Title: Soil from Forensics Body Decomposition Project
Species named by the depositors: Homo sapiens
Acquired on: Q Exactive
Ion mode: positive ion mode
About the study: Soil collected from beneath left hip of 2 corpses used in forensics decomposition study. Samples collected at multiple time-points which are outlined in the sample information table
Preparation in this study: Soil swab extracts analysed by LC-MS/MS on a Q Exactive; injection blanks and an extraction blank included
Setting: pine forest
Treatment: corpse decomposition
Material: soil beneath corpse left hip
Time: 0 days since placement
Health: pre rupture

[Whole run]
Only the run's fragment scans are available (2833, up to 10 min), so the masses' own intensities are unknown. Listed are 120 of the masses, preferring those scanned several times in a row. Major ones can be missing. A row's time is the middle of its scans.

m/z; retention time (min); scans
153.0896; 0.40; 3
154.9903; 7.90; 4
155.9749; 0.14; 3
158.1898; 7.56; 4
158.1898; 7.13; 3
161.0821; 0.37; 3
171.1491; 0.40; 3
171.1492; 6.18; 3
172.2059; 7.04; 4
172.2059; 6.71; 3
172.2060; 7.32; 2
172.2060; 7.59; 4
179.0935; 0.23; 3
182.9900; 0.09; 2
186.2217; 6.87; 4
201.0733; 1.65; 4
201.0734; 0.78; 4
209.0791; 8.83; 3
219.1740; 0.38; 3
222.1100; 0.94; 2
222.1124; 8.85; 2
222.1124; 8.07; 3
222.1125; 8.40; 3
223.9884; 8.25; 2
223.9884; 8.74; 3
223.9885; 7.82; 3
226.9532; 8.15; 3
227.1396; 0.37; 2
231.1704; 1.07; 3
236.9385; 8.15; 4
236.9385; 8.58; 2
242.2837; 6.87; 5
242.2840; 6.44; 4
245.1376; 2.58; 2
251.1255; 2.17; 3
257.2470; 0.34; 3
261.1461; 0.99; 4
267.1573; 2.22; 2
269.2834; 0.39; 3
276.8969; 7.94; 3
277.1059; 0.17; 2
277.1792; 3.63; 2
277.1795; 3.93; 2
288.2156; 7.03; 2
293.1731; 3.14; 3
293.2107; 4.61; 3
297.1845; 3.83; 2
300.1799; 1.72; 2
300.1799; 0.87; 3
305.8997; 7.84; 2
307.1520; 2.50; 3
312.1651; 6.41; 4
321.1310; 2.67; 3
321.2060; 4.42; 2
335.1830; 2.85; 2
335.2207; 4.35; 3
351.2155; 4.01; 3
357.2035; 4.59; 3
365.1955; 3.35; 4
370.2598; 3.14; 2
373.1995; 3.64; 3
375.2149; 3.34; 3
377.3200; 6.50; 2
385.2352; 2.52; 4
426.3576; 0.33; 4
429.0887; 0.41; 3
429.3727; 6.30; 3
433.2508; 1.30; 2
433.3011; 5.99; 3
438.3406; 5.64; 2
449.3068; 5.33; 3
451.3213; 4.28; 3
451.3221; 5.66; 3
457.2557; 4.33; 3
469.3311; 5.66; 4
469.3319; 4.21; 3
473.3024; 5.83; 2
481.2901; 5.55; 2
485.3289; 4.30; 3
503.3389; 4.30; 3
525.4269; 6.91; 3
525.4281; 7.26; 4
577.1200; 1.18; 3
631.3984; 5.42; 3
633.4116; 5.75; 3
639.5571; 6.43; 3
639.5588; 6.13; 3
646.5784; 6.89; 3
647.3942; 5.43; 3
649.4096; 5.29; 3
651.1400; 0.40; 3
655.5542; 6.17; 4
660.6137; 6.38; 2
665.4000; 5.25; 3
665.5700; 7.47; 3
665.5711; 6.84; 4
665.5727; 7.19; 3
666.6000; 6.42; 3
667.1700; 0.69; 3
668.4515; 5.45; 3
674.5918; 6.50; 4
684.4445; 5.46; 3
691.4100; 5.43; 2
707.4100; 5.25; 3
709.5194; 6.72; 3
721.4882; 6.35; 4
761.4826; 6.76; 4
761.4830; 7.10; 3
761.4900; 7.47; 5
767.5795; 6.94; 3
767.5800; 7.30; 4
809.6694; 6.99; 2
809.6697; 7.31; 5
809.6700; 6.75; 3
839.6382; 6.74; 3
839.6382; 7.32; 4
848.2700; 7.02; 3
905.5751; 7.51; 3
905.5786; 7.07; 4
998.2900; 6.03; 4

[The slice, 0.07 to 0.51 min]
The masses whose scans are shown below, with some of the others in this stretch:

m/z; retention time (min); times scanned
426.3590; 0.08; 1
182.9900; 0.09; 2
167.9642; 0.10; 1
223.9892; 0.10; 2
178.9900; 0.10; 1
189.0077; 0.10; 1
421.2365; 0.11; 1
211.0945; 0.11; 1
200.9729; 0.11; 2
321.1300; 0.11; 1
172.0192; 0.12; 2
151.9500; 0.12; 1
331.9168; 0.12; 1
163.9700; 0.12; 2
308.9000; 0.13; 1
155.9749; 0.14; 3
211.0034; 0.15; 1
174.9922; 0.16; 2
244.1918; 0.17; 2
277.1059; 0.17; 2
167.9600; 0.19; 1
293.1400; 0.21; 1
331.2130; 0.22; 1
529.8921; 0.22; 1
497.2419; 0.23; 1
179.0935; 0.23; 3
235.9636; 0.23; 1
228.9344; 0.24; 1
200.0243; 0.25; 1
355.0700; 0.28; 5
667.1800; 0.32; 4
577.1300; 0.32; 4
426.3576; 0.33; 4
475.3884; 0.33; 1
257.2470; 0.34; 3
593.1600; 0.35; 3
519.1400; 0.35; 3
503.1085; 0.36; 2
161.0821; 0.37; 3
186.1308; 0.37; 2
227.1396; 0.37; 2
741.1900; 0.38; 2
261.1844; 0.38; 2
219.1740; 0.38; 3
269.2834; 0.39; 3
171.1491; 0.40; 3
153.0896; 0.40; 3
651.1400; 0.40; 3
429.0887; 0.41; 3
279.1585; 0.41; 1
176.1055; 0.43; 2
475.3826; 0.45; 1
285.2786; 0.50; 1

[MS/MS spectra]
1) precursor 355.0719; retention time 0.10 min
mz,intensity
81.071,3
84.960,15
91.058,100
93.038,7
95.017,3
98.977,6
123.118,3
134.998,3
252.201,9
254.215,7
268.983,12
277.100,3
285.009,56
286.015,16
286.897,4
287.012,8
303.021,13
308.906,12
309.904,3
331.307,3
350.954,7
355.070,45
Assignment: Reads as siloxane background ion. A better scan would help confirm this. Confidence 0.84.

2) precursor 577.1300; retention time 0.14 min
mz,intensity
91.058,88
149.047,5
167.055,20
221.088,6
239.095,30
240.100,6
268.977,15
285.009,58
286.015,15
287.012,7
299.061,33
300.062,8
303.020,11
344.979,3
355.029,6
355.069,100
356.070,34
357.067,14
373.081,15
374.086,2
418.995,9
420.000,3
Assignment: Reads as siloxane background ion. Confidence 0.95.

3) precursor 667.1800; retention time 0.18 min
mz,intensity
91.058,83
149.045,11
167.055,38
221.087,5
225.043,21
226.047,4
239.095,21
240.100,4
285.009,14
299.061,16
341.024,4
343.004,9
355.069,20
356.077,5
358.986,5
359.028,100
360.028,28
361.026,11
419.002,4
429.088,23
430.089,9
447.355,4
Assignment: Reads as siloxane background ion. Confidence 0.95.

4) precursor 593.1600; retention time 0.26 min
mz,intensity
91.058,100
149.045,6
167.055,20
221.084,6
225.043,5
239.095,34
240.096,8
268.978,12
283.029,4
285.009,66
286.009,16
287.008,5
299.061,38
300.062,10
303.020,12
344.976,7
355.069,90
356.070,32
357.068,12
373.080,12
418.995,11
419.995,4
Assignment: Reads as siloxane background ion. Confidence 0.95.

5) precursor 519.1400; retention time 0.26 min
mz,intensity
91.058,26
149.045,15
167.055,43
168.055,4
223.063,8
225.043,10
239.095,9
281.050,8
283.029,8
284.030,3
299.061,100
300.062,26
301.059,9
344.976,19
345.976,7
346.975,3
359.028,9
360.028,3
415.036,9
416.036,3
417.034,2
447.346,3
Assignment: Reads as siloxane background ion. Confidence 0.95.

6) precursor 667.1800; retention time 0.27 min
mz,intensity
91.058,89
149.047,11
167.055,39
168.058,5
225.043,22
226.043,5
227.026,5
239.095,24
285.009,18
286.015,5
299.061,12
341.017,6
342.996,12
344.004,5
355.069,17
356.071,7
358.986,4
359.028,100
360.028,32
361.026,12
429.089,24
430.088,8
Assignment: Reads as siloxane background ion. Confidence 0.95.

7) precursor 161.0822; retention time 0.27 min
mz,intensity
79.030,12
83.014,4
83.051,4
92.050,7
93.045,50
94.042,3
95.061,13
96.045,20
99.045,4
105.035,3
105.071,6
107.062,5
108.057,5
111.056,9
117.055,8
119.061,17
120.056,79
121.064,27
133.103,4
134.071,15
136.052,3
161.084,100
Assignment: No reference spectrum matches. Candidate ion formulas, none certain: C8H9N4+ 0.93. If right, neutral C8H8N4, [M+H]+. Under C8H9N4+: assigned product ions: 134.071 C7H8N3+, 120.056 C6H6N3+, 119.061 C7H7N2+, 95.061 C5H7N2+, 93.045 C5H5N2+, 92.050 C6H6N+. Mass differences fit HCN to 134.071.

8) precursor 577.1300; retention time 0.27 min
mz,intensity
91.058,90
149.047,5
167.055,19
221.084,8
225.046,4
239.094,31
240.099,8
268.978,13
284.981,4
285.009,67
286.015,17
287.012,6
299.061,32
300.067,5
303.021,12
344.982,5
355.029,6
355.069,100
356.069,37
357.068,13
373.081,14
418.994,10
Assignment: Reads as siloxane background ion. Confidence 0.95.

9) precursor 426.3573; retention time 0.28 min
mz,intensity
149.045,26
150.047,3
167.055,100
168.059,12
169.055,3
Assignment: Reads as siloxane background ion. Confidence 0.95.

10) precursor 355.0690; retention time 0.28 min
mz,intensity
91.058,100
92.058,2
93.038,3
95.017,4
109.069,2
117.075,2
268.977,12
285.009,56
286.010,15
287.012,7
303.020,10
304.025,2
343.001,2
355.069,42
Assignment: Reads as siloxane background ion. Confidence 0.95.

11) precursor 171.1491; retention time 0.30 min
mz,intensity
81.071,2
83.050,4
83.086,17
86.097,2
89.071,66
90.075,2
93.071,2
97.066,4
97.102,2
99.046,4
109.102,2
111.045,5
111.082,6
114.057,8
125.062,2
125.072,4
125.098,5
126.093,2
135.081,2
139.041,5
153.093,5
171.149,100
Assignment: C9H19N2O+; most likely C9H18N2O as [M+H]+. No structure assigned. Confidence 0.89.
Peak assignments: 83.050 C5H7O+ loss of C4H12N2; 83.086 C6H11+ loss of C3H8N2O; 89.071 C3H9N2O+ loss of C6H10; 171.149 C9H19N2O+ (precursor)
Ranked candidates for C9H18N2O [M+H]+: 3-Cyclohexyl-1,1-dimethylurea, CN(C)C(=O)NC1CCCCC1, p=0.25; 1-Cyclohexyl-3-ethylurea, CCNC(=O)NC1CCCCC1, p=0.05; other, p=0.70

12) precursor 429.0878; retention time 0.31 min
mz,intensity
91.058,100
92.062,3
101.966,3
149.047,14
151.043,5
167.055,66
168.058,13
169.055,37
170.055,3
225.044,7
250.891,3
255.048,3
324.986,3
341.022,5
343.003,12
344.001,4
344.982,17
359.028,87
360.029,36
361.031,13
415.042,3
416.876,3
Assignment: Reads as siloxane background ion. Confidence 0.95.

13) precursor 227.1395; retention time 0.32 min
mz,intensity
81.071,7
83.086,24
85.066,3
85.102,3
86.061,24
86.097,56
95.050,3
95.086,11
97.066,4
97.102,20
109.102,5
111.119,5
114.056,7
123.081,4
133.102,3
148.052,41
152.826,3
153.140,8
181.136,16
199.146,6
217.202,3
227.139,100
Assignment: C11H19N2O3+; most likely C11H18N2O3 as [M+H]+. No structure assigned. Confidence 0.74. Likely class: Carboxylic acids and derivatives.
Peak assignments: 81.071 C6H9+; 83.086 C6H11+; 85.066 C5H9O+; 86.097 C5H12N+; 95.086 C7H11+; 109.102 C8H13+; 123.081 C8H11O+; 148.052 C9H8O2+•; 227.139 C11H19N2O3+ (precursor)

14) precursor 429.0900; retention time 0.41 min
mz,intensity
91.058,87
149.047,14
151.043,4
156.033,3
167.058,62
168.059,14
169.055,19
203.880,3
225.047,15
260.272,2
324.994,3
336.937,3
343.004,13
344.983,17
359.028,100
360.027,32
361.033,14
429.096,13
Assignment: Reads as siloxane background ion. Confidence 0.95.

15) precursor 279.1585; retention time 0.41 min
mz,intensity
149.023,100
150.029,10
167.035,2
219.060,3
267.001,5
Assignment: C16H23O4+; most likely C16H22O4 as [M+H]+. No structure assigned. Confidence 0.87. Likely class: Benzene and substituted derivatives.
Peak assignments: 149.023 C8H5O3+

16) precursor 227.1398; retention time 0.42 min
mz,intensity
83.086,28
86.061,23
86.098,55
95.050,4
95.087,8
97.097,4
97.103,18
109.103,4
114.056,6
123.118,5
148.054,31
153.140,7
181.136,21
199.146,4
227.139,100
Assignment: C11H19N2O3+; most likely C11H18N2O3 as [M+H]+. No structure assigned.

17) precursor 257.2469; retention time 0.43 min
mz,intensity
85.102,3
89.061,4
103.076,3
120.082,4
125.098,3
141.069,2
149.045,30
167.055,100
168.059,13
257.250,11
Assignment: Reads as siloxane background ion. Confidence 0.95.

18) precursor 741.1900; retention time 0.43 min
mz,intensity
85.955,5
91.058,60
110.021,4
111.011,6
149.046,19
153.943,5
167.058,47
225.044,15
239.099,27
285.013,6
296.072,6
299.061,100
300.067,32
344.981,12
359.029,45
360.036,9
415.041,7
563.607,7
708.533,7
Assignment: Reads as siloxane background ion. Confidence 0.95.

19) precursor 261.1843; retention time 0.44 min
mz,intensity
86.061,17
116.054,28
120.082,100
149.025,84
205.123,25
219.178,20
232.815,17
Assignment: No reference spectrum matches. No formula scored well. Mass differences fit C4H8 to 205.123.

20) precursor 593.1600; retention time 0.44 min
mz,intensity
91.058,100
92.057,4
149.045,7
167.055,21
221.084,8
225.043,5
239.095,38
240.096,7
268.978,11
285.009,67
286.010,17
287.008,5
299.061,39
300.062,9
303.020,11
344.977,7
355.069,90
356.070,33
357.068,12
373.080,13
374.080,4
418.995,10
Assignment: Reads as siloxane background ion. Confidence 0.95.

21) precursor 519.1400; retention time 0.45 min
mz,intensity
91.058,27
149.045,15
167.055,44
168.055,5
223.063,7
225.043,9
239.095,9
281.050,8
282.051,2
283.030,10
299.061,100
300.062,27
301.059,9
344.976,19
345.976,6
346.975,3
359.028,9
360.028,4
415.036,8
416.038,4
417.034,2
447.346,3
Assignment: Reads as siloxane background ion. Confidence 0.95.

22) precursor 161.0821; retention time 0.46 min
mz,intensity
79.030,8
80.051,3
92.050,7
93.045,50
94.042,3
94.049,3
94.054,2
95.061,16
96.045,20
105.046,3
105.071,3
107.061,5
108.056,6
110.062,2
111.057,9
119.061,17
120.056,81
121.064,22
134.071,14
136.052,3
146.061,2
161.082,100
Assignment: Ion formula C8H9N4+; adduct and structure open. Confidence 0.97.
Peak assignments: 92.050 C6H6N+ loss of C2H3N3; 93.045 C5H5N2+ loss of C3H4N2; 95.061 C5H7N2+ loss of C3H2N2; 107.061 C6H7N2+ loss of C2H2N2; 108.056 C5H6N3+ loss of C3H3N; 119.061 C7H7N2+ loss of CH2N2; 120.056 C6H6N3+ loss of C2H3N; 121.064 C6H7N3+•; 134.071 C7H8N3+ loss of HCN; 161.082 C8H9N4+ (precursor)

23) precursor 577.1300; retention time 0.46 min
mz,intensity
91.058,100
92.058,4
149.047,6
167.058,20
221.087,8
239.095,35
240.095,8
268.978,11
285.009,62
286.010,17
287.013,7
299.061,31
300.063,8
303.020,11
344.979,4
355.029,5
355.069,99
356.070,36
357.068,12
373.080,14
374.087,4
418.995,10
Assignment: Reads as siloxane background ion. Confidence 0.95.

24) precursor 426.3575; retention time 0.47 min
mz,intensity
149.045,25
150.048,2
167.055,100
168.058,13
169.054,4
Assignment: Reads as siloxane background ion. Confidence 0.95.

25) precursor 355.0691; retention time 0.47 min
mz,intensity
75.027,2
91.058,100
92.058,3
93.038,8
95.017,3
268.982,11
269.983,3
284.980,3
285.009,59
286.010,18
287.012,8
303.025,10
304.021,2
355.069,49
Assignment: Reads as siloxane background ion. Confidence 0.95.

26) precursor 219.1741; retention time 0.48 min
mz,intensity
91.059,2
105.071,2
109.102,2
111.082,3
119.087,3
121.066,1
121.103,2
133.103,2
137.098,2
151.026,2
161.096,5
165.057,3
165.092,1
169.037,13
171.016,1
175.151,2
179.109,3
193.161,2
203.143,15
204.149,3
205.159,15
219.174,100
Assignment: Best ion formula, uncertain: C15H23O+.

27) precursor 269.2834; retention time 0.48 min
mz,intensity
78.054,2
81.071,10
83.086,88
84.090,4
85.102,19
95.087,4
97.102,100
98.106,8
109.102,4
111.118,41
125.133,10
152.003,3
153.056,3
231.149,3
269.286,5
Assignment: Best ion formula, uncertain: C18H37O+. The call may need more than this one scan. Confidence 0.59.
Peak assignments: 81.071 C6H9+; 83.086 C6H11+; 85.102 C6H13+; 97.102 C7H13+; 125.133 C9H17+; 269.286 C18H37O+ (precursor)

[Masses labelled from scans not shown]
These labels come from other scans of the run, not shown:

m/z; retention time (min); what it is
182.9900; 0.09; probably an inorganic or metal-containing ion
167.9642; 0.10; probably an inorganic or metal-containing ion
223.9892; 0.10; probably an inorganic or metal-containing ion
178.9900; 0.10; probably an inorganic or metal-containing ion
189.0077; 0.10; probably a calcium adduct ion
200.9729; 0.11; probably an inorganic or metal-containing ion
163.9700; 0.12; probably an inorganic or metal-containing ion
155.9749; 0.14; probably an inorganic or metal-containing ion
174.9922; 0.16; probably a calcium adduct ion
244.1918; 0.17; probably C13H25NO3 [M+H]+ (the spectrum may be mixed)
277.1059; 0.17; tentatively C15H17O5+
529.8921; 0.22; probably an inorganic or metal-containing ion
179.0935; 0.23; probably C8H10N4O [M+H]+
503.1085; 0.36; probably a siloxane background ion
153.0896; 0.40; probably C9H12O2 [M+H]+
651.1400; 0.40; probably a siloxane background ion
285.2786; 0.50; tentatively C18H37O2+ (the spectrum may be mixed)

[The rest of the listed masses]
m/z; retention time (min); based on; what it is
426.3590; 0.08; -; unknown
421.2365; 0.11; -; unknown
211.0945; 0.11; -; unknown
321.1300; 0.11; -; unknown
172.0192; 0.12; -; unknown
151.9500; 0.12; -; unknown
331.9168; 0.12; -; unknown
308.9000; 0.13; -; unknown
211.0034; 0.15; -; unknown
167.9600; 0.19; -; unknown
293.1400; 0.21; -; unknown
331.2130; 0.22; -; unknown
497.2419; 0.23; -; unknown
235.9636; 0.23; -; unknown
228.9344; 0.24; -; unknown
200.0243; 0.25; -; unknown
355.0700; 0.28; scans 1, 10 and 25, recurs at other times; probably a siloxane background ion (perhaps background, or a peak's tail)
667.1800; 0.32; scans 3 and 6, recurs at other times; probably a siloxane background ion (perhaps background, or a peak's tail)
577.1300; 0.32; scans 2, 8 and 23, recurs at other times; probably a siloxane background ion (perhaps background, or a peak's tail)
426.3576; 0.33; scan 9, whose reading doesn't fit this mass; unknown
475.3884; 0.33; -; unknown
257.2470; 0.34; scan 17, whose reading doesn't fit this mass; unknown
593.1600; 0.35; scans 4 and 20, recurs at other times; probably a siloxane background ion (perhaps background, or a peak's tail)
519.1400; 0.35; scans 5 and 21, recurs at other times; probably a siloxane background ion (perhaps background, or a peak's tail)
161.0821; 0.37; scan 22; C8H9N4+
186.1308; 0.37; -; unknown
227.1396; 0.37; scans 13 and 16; probably C11H18N2O3 [M+H]+
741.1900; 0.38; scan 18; probably a siloxane background ion
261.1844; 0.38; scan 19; unknown
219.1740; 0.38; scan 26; tentatively C15H23O+
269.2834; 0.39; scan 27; tentatively C18H37O+
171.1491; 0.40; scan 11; probably C9H18N2O [M+H]+
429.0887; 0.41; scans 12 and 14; probably a siloxane background ion
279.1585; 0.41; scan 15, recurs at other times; probably C16H22O4 [M+H]+ (perhaps background, or a peak's tail)
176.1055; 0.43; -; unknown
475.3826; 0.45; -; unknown